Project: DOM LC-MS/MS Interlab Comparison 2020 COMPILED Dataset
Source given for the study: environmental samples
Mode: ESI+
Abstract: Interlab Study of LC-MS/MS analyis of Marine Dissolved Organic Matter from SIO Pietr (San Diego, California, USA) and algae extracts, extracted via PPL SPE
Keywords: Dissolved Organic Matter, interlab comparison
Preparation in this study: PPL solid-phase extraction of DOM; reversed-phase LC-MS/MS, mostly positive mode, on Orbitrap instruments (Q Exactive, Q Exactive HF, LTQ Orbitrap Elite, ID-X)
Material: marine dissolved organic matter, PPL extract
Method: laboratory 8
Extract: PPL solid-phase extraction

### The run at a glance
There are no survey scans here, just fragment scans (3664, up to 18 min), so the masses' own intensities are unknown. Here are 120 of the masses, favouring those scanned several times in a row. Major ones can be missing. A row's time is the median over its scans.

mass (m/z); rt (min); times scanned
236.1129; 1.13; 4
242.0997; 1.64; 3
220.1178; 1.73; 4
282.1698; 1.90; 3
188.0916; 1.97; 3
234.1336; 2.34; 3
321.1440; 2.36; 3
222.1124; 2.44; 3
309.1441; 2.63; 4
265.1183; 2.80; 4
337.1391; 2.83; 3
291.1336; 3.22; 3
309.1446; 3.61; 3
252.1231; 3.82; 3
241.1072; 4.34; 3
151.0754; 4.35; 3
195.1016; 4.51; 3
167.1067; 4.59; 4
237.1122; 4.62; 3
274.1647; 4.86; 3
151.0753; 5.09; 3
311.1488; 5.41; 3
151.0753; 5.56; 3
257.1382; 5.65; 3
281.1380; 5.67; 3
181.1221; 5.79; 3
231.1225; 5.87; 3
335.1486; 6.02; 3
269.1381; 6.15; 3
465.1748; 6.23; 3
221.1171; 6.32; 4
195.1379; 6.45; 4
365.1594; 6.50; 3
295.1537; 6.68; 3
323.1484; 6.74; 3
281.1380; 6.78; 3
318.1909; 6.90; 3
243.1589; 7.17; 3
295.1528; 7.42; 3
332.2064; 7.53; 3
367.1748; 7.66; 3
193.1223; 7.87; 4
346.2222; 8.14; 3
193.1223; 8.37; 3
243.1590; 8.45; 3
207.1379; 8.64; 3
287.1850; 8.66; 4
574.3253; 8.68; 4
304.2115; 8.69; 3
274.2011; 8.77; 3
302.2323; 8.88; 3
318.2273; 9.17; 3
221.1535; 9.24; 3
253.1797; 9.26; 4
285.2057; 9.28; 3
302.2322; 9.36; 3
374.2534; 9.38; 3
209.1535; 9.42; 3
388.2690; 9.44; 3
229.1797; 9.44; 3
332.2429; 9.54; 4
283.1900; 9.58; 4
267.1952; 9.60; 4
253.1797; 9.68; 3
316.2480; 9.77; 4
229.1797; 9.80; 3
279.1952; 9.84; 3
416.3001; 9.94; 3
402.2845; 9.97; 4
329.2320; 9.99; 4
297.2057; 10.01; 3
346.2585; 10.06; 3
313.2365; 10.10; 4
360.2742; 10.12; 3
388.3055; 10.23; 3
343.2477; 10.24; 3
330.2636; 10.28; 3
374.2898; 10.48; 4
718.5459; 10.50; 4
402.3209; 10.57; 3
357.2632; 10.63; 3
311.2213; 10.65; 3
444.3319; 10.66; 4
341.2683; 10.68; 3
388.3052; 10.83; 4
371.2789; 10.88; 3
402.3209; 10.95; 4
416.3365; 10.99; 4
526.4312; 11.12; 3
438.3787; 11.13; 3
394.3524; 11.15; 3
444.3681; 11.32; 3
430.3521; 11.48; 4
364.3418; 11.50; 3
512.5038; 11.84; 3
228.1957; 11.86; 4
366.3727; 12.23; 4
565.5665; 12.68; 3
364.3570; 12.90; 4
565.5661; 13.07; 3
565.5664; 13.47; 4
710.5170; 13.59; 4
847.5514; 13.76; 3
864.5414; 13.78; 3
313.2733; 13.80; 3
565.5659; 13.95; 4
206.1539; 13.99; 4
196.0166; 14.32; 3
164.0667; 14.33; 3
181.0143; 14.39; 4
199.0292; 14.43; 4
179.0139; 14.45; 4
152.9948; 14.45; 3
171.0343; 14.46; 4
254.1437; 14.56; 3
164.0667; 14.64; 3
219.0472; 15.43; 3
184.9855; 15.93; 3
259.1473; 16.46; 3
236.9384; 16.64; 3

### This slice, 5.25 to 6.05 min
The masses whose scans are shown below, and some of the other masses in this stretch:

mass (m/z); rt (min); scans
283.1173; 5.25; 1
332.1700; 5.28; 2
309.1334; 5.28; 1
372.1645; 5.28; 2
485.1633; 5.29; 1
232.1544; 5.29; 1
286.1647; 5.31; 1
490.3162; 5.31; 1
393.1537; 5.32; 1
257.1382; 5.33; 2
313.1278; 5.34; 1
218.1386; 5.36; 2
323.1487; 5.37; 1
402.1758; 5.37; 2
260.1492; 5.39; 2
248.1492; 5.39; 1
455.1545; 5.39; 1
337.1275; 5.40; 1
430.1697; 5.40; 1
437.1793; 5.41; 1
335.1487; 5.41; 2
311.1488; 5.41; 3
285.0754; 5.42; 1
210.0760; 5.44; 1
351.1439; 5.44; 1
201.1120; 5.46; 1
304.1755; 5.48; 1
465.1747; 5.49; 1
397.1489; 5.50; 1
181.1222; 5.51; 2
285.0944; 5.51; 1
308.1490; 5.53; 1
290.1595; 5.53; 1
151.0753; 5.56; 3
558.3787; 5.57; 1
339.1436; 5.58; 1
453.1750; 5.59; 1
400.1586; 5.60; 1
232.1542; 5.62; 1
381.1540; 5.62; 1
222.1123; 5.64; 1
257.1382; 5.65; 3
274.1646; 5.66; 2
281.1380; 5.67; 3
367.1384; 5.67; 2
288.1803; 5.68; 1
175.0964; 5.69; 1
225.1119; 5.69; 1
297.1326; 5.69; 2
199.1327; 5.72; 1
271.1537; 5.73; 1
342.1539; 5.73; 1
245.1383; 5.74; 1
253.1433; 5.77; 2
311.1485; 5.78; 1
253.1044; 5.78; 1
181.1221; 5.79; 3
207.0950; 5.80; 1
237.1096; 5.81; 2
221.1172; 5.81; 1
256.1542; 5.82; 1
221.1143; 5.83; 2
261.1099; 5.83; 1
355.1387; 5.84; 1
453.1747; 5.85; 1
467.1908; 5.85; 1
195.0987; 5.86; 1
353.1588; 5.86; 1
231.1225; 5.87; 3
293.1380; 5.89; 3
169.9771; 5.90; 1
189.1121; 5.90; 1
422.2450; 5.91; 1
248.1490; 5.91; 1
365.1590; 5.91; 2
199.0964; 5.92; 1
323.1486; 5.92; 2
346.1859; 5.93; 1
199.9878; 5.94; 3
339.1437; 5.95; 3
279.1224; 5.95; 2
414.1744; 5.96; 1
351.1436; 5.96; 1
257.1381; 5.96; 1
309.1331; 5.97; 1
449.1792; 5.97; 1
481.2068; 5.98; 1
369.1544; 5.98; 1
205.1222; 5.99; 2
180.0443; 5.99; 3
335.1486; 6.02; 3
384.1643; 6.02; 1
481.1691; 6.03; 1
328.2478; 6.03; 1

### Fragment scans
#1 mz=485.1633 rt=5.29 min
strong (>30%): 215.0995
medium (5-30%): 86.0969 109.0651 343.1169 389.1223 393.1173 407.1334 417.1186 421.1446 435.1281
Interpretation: Fragments with one fitting formula: 109.0651 C7H9O+, 86.0969 C5H12N+.

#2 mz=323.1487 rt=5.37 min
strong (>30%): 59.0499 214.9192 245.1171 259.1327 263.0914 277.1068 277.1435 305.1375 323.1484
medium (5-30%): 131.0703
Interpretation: Likely formula C17H22O6 ([M+H]+, ion C17H23O6+).
Fragment ions:
  m/z 323.1484 C17H23O6+ (precursor)
  m/z 277.1435 C16H21O4+ (CH2O2 lost)
  m/z 277.1068 C15H17O5+ (C2H6O lost)
  m/z 263.0914 C14H15O5+ (C3H8O lost)
  m/z 259.1327 C16H19O3+ (CH2O2 + H2O lost)
  m/z 245.1171 C15H17O3+ (C2H6O3 lost)
  m/z 131.0703 C6H11O3+ (C11H12O3 lost)
  m/z 59.0499 C3H7O+

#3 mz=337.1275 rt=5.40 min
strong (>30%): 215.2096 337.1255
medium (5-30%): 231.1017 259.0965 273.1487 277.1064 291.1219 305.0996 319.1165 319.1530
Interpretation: Neutral losses: CH2O2 to 291.1219, C2H4O2 to 277.1064.

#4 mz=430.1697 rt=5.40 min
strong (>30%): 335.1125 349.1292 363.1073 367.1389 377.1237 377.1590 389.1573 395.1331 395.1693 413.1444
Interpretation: The ion is C19H28NO10+.

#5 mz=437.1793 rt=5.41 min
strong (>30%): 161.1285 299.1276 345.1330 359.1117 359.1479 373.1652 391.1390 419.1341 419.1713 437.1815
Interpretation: The ion is C22H29O9+. This scan alone may not settle the call.
Fragment ions:
  m/z 437.1815 C22H29O9+ (precursor)
  m/z 419.1713 C22H27O8+ (H2O lost)
  m/z 391.1390 C20H23O8+ (C2H6O lost)
  m/z 373.1652 C21H25O6+ (CH2O2 + H2O lost)
  m/z 345.1330 C19H21O6+ (C3H8O3 lost)
  m/z 299.1276 C18H19O4+ (C4H10O5 lost)

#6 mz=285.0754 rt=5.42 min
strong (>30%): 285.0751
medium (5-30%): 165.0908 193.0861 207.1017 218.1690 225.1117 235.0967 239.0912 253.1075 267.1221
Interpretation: Probably not a sample metabolite as such: calcium adduct ion, CaC10H17N2O5+.

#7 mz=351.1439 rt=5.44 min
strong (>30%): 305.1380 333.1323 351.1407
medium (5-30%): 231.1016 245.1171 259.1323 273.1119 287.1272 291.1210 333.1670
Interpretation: Not annotated.

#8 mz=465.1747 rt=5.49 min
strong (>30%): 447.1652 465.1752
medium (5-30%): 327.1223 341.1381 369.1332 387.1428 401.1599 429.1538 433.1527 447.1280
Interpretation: Likely formula C23H28O10 ([M+H]+, ion C23H29O10+).
Fragment ions:
  m/z 465.1752 C23H29O10+ (precursor)
  m/z 447.1652 C23H27O9+ (H2O lost)
  m/z 401.1599 C22H25O7+ (CH2O2 + H2O lost)
  m/z 369.1332 C21H21O6+
  m/z 341.1381 C20H21O5+ (C3H8O5 lost)

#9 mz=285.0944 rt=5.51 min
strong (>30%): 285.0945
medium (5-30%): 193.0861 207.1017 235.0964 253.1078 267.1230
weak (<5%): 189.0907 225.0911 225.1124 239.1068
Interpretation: The ion is C11H18NaO7+. Another ion of the same compound would help confirm this.

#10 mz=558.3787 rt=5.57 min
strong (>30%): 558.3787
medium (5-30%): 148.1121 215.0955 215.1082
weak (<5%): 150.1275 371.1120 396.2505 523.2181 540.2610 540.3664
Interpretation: Tentative composition C33H52NO6+.

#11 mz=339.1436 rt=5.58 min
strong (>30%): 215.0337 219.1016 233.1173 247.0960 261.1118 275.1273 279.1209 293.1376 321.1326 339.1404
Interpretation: Neutral losses: CH2O2 + H2O to 275.1273.

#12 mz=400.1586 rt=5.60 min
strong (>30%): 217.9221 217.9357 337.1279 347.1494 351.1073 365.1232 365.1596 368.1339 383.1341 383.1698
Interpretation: Neutral losses: NH3 to 383.1341, CH4O to 368.1339, H2O + NH3 to 365.1232.

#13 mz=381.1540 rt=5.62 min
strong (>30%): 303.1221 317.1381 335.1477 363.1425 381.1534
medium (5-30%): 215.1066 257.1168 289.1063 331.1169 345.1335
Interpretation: Likely formula C19H24O8 ([M+H]+, ion C19H25O8+).

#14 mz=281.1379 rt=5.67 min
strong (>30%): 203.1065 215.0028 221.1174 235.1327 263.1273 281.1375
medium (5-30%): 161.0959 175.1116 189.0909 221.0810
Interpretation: The ion is C15H21O5+.
Fragment ions:
  m/z 281.1375 C15H21O5+ (precursor)
  m/z 235.1327 C14H19O3+ (CH2O2 lost)
  m/z 221.1174 C13H17O3+ (C2H4O2 lost)
  m/z 221.0810 C12H13O4+ (C3H8O lost)
  m/z 203.1065 C13H15O2+ (C2H6O3 lost)
  m/z 189.0909 C12H13O2+ (C3H8O3 lost)
  m/z 175.1116 C12H15O+ (C3H6O4 lost)
  m/z 161.0959 C11H13O+ (C4H8O4 lost)

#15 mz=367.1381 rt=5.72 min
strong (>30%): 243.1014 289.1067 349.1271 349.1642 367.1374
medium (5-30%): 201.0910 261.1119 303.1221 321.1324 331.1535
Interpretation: Likely formula C18H22O8 ([M+H]+, ion C18H23O8+).
Fragment ions:
  m/z 367.1374 C18H23O8+ (precursor)
  m/z 261.1119 C15H17O4+ (C3H6O4 lost)
  m/z 243.1014 C15H15O3+ (C3H8O5 lost)
  m/z 201.0910 C13H13O2+ (C5H10O6 lost)

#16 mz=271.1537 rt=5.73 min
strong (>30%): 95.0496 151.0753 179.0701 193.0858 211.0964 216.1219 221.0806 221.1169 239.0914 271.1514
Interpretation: Fragments with one fitting formula: 95.0496 C6H7O+.

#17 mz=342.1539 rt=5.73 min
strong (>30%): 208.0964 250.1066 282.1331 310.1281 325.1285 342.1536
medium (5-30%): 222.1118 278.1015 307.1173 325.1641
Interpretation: Likely formula C16H23NO7 ([M+H]+, ion C16H24NO7+).

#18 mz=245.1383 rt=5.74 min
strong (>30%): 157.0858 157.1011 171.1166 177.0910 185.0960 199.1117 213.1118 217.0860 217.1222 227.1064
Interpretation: The ion is C12H21O5+. This scan alone may not settle the call.

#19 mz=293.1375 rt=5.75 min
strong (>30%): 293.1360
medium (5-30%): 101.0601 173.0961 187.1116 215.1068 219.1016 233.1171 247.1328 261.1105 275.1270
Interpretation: Neutral losses: H2O to 275.1270, CH2O2 to 247.1328, C2H4O2 to 233.1171. Fragments with one fitting formula: 173.0961 C12H13O+, 101.0601 C5H9O2+.

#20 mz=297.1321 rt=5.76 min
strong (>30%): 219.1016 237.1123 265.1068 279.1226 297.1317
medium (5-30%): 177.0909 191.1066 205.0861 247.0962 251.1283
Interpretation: Tentative formulas, best first: C10H22ClN4O4+, score 0.20. Neutral losses: H2O to 279.1226, CH4O to 265.1068, CH2O2 to 251.1283, C2H4O2 to 237.1123.

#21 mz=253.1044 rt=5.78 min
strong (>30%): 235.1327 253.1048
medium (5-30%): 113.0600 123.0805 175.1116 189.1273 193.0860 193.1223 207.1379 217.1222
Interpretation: Likely formula C11H18O5 ([M+Na]+, ion C11H18NaO5+).

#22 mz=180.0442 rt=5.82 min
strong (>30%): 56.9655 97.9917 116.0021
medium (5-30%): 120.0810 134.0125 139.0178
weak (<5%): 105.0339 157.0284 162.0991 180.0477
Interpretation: Probably not a sample metabolite as such: calcium adduct ion, CaC6H10N3O+.

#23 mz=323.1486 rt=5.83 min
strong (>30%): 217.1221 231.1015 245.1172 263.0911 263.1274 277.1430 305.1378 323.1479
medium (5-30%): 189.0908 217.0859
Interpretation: Likely formula C17H22O6 ([M+H]+, ion C17H23O6+).
Fragment ions:
  m/z 323.1479 C17H23O6+ (precursor)
  m/z 263.1274 C15H19O4+ (C2H4O2 lost)
  m/z 263.0911 C14H15O5+ (C3H8O lost)
  m/z 245.1172 C15H17O3+ (C2H6O3 lost)
  m/z 231.1015 C14H15O3+ (C3H8O3 lost)
  m/z 217.1221 C14H17O2+ (C3H6O4 lost)
  m/z 217.0859 C13H13O3+ (C4H10O3 lost)
  m/z 189.0908 C12H13O2+ (C5H10O4 lost)

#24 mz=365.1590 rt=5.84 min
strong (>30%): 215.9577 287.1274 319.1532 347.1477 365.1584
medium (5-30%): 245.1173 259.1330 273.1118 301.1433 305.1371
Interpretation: Likely formula C19H24O7 ([M+H]+, ion C19H25O7+).
Fragment ions:
  m/z 365.1584 C19H25O7+ (precursor)
  m/z 301.1433 C18H21O4+ (CH2O2 + H2O lost)
  m/z 273.1118 C16H17O4+ (C3H8O3 lost)
  m/z 259.1330 C16H19O3+ (C3H6O4 lost)
  m/z 245.1173 C15H17O3+ (C4H8O4 lost)

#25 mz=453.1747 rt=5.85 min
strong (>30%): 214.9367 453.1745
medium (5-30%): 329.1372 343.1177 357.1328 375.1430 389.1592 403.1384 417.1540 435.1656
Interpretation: The ion is C22H29O10+. This scan alone may not settle the call.

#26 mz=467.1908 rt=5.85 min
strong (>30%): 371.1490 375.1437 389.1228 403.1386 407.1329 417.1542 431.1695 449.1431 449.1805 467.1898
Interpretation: The ion is C23H31O10+.
Fragment ions:
  m/z 467.1898 C23H31O10+ (precursor)
  m/z 449.1805 C23H29O9+ (H2O lost)
  m/z 417.1542 C22H25O8+
  m/z 403.1386 C21H23O8+
  m/z 389.1228 C20H21O8+
  m/z 375.1437 C20H23O7+ (C3H8O3 lost)
  m/z 371.1490 C21H23O6+

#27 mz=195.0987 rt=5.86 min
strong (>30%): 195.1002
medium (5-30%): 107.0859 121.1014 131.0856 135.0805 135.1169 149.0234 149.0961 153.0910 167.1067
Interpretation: Likely formula C9H16O3 ([M+Na]+, ion C9H16NaO3+). Another ion of the same compound would help confirm this.
Fragment ions:
  m/z 195.1002 C9H16NaO3+ (precursor)
  m/z 153.0910 C9H13O2+
  m/z 135.0805 C9H11O+
  m/z 121.1014 C9H13+
  m/z 107.0859 C8H11+

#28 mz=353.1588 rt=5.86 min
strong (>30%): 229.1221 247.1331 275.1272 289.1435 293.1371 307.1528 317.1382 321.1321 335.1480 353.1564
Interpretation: Neutral losses: H2O to 335.1480, 2 H2O to 317.1382, CH2O2 + H2O to 289.1435.

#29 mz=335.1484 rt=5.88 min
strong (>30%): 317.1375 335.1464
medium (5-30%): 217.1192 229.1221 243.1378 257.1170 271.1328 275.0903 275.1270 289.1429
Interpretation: Neutral losses: CH2O2 to 289.1429, C2H4O2 to 275.1270, CH2O2 + H2O to 271.1328.

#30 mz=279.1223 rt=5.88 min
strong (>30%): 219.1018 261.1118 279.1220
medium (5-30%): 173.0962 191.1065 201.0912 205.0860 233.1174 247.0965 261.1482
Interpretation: The ion is C15H19O5+.
Fragment ions:
  m/z 279.1220 C15H19O5+ (precursor)
  m/z 261.1118 C15H17O4+ (H2O lost)
  m/z 247.0965 C14H15O4+ (CH4O lost)
  m/z 233.1174 C14H17O3+ (CH2O2 lost)
  m/z 219.1018 C13H15O3+ (C2H4O2 lost)
  m/z 205.0860 C12H13O3+ (C3H6O2 lost)
  m/z 201.0912 C13H13O2+ (C2H6O3 lost)
  m/z 191.1065 C12H15O2+ (C3H4O3 lost)
  m/z 173.0962 C12H13O+ (C3H6O4 lost)

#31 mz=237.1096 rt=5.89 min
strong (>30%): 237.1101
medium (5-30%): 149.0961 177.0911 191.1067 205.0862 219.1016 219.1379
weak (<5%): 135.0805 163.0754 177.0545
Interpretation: Tentative composition C11H18NaO4+.
Fragment ions:
  m/z 237.1101 C11H18NaO4+ (precursor)
  m/z 177.0911 C11H13O2+
  m/z 163.0754 C10H11O2+
  m/z 149.0961 C10H13O+
  m/z 135.0805 C9H11O+

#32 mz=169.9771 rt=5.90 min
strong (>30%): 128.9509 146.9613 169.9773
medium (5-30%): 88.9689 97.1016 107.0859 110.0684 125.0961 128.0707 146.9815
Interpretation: Reads as inorganic or metal-containing ion.

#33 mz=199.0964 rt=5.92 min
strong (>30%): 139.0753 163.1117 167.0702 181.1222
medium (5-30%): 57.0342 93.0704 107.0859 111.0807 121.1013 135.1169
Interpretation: Likely formula C10H14O4 ([M+H]+, ion C10H15O4+).
Fragment ions:
  m/z 167.0702 C9H11O3+ (CH4O lost)
  m/z 139.0753 C8H11O2+ (C2H4O2 lost)
  m/z 121.1013 C9H13+ (CH2O4 lost)
  m/z 111.0807 C7H11O+ (C3H4O3 lost)
  m/z 107.0859 C8H11+ (C2H4O4 lost)
  m/z 93.0704 C7H9+ (C3H6O4 lost)
  m/z 57.0342 C3H5O+ (C7H10O3 lost)

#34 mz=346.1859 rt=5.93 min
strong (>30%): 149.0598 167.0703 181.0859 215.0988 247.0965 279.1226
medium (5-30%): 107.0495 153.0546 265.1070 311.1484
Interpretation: Likely formula C16H24O7 ([M+NH4]+, ion C16H28NO7+).
Fragment ions:
  m/z 279.1226 C15H19O5+
  m/z 265.1070 C14H17O5+
  m/z 247.0965 C14H15O4+
  m/z 181.0859 C10H13O3+ (C6H15NO4 lost)
  m/z 167.0703 C9H11O3+ (C7H17NO4 lost)
  m/z 153.0546 C8H9O3+ (C8H19NO4 lost)
  m/z 149.0598 C9H9O2+
  m/z 107.0495 C7H7O+

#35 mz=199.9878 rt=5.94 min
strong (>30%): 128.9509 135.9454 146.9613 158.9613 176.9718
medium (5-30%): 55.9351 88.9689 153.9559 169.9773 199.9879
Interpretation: Reads as inorganic or metal-containing ion.

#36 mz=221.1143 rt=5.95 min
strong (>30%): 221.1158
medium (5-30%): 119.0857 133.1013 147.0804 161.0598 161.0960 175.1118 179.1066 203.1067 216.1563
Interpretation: Likely formula C11H18O3 ([M+Na]+, ion C11H18NaO3+).
Fragment ions:
  m/z 221.1158 C11H18NaO3+ (precursor)
  m/z 179.1066 C11H15O2+
  m/z 161.0960 C11H13O+
  m/z 147.0804 C10H11O+
  m/z 133.1013 C10H13+
  m/z 119.0857 C9H11+

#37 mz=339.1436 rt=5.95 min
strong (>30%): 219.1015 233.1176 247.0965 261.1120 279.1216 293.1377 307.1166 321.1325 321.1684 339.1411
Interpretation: Not annotated.

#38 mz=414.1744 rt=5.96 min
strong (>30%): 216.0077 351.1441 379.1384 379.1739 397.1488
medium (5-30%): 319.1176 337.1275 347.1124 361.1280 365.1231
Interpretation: Tentative composition C19H28NO9+. This scan alone may not settle the call.

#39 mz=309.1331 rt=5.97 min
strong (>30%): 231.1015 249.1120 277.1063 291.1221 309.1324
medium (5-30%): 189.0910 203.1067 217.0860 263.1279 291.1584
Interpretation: Likely formula C16H20O6 ([M+H]+, ion C16H21O6+).
Fragment ions:
  m/z 309.1324 C16H21O6+ (precursor)
  m/z 263.1279 C15H19O4+ (CH2O2 lost)
  m/z 249.1120 C14H17O4+ (C2H4O2 lost)
  m/z 231.1015 C14H15O3+ (C2H6O3 lost)
  m/z 217.0860 C13H13O3+ (C3H8O3 lost)
  m/z 203.1067 C13H15O2+ (C3H6O4 lost)
  m/z 189.0910 C12H13O2+ (C4H8O4 lost)

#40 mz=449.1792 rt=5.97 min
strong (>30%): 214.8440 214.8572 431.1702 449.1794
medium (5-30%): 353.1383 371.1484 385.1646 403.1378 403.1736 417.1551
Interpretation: Tentative composition C23H29O9+. Another ion of the same compound would help confirm this.
Fragment ions:
  m/z 449.1794 C23H29O9+ (precursor)
  m/z 431.1702 C23H27O8+ (H2O lost)
  m/z 417.1551 C22H25O8+ (CH4O lost)
  m/z 385.1646 C22H25O6+ (CH2O2 + H2O lost)
  m/z 353.1383 C21H21O5+

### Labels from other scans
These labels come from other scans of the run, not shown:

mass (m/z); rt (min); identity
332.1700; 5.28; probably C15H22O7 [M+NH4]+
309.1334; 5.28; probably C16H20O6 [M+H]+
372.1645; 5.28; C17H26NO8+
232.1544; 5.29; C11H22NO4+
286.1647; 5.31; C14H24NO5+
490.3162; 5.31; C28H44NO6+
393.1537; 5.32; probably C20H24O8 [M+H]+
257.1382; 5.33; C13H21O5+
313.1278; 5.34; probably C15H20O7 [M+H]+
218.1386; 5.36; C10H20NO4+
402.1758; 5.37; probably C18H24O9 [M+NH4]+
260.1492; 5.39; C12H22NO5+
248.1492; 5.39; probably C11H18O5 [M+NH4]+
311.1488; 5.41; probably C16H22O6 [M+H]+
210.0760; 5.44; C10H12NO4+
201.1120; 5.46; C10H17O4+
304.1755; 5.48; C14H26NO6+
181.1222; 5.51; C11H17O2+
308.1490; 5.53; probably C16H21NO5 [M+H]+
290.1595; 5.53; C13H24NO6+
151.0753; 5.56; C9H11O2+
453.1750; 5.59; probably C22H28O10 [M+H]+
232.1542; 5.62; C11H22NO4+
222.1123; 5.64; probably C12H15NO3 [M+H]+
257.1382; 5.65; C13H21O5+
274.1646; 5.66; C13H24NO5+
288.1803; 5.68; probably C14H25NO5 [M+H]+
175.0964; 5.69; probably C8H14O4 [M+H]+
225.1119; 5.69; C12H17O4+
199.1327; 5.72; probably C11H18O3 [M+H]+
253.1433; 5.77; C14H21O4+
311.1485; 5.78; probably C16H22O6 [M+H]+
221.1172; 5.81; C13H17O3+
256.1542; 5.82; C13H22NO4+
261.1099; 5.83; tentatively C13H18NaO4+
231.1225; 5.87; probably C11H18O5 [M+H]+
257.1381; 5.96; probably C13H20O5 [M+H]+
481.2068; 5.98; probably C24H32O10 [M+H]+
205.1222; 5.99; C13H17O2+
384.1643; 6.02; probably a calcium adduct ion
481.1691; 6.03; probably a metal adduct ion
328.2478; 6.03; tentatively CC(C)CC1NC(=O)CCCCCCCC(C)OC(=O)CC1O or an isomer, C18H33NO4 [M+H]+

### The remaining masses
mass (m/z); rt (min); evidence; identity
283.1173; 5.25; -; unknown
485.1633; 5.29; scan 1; unknown
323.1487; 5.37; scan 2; probably C17H22O6 [M+H]+
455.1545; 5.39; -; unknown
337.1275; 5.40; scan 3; unknown
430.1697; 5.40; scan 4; probably C19H28NO10+
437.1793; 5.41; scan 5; probably C22H29O9+
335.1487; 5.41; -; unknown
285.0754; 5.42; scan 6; probably a calcium adduct ion
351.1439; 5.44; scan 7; unknown
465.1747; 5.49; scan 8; probably C23H28O10 [M+H]+
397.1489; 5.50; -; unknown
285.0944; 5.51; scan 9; probably C11H18NaO7+
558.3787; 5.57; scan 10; tentatively C33H52NO6+
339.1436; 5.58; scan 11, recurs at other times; unknown (perhaps background, or a peak's tail)
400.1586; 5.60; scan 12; unknown
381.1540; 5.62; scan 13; probably C19H24O8 [M+H]+
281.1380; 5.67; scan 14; C15H21O5+
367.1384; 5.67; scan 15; probably C18H22O8 [M+H]+
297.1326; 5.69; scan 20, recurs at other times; unknown (perhaps background, or a peak's tail)
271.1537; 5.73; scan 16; unknown
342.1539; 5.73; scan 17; probably C16H23NO7 [M+H]+
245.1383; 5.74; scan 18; probably C12H21O5+
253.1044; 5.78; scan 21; probably C11H18O5 [M+Na]+
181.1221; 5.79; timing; probably [M+H-H2O]+ of the molecule that gives 199.1327 (C11H18O3)
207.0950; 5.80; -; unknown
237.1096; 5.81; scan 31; tentatively C11H18NaO4+
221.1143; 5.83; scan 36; probably C11H18O3 [M+Na]+
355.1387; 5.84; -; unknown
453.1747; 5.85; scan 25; probably C22H29O10+
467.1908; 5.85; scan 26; C23H31O10+
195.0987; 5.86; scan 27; probably C9H16O3 [M+Na]+
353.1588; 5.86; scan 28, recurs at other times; unknown (perhaps background, or a peak's tail)
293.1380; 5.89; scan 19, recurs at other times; unknown (perhaps background, or a peak's tail)
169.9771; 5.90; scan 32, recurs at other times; probably an inorganic or metal-containing ion (perhaps background, or a peak's tail)
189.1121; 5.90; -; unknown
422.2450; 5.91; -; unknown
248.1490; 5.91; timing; probably [M+NH4]+ of the molecule that gives 231.1225 (C11H18O5)
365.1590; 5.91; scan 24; probably C19H24O7 [M+H]+
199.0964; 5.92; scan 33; probably C10H14O4 [M+H]+
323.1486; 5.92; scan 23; probably C17H22O6 [M+H]+
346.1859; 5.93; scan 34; probably C16H24O7 [M+NH4]+
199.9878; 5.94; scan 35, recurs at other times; probably an inorganic or metal-containing ion (perhaps background, or a peak's tail)
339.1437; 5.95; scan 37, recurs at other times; unknown (perhaps background, or a peak's tail)
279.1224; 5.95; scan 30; C15H19O5+
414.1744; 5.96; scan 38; tentatively C19H28NO9+
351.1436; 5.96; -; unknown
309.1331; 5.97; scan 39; probably C16H20O6 [M+H]+
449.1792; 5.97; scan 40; tentatively C23H29O9+
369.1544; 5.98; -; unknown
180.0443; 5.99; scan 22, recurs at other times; probably a calcium adduct ion (perhaps background, or a peak's tail)
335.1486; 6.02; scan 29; unknown

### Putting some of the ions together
- At 5.72 min, 2 masses probably come from one molecule, C11H18O3: 199.1327 [M+H]+ and 181.1221 [M+H-H2O]+.
- At 5.87 min, 2 masses probably come from one molecule, C11H18O5: 231.1225 [M+H]+ and 248.1490 [M+NH4]+.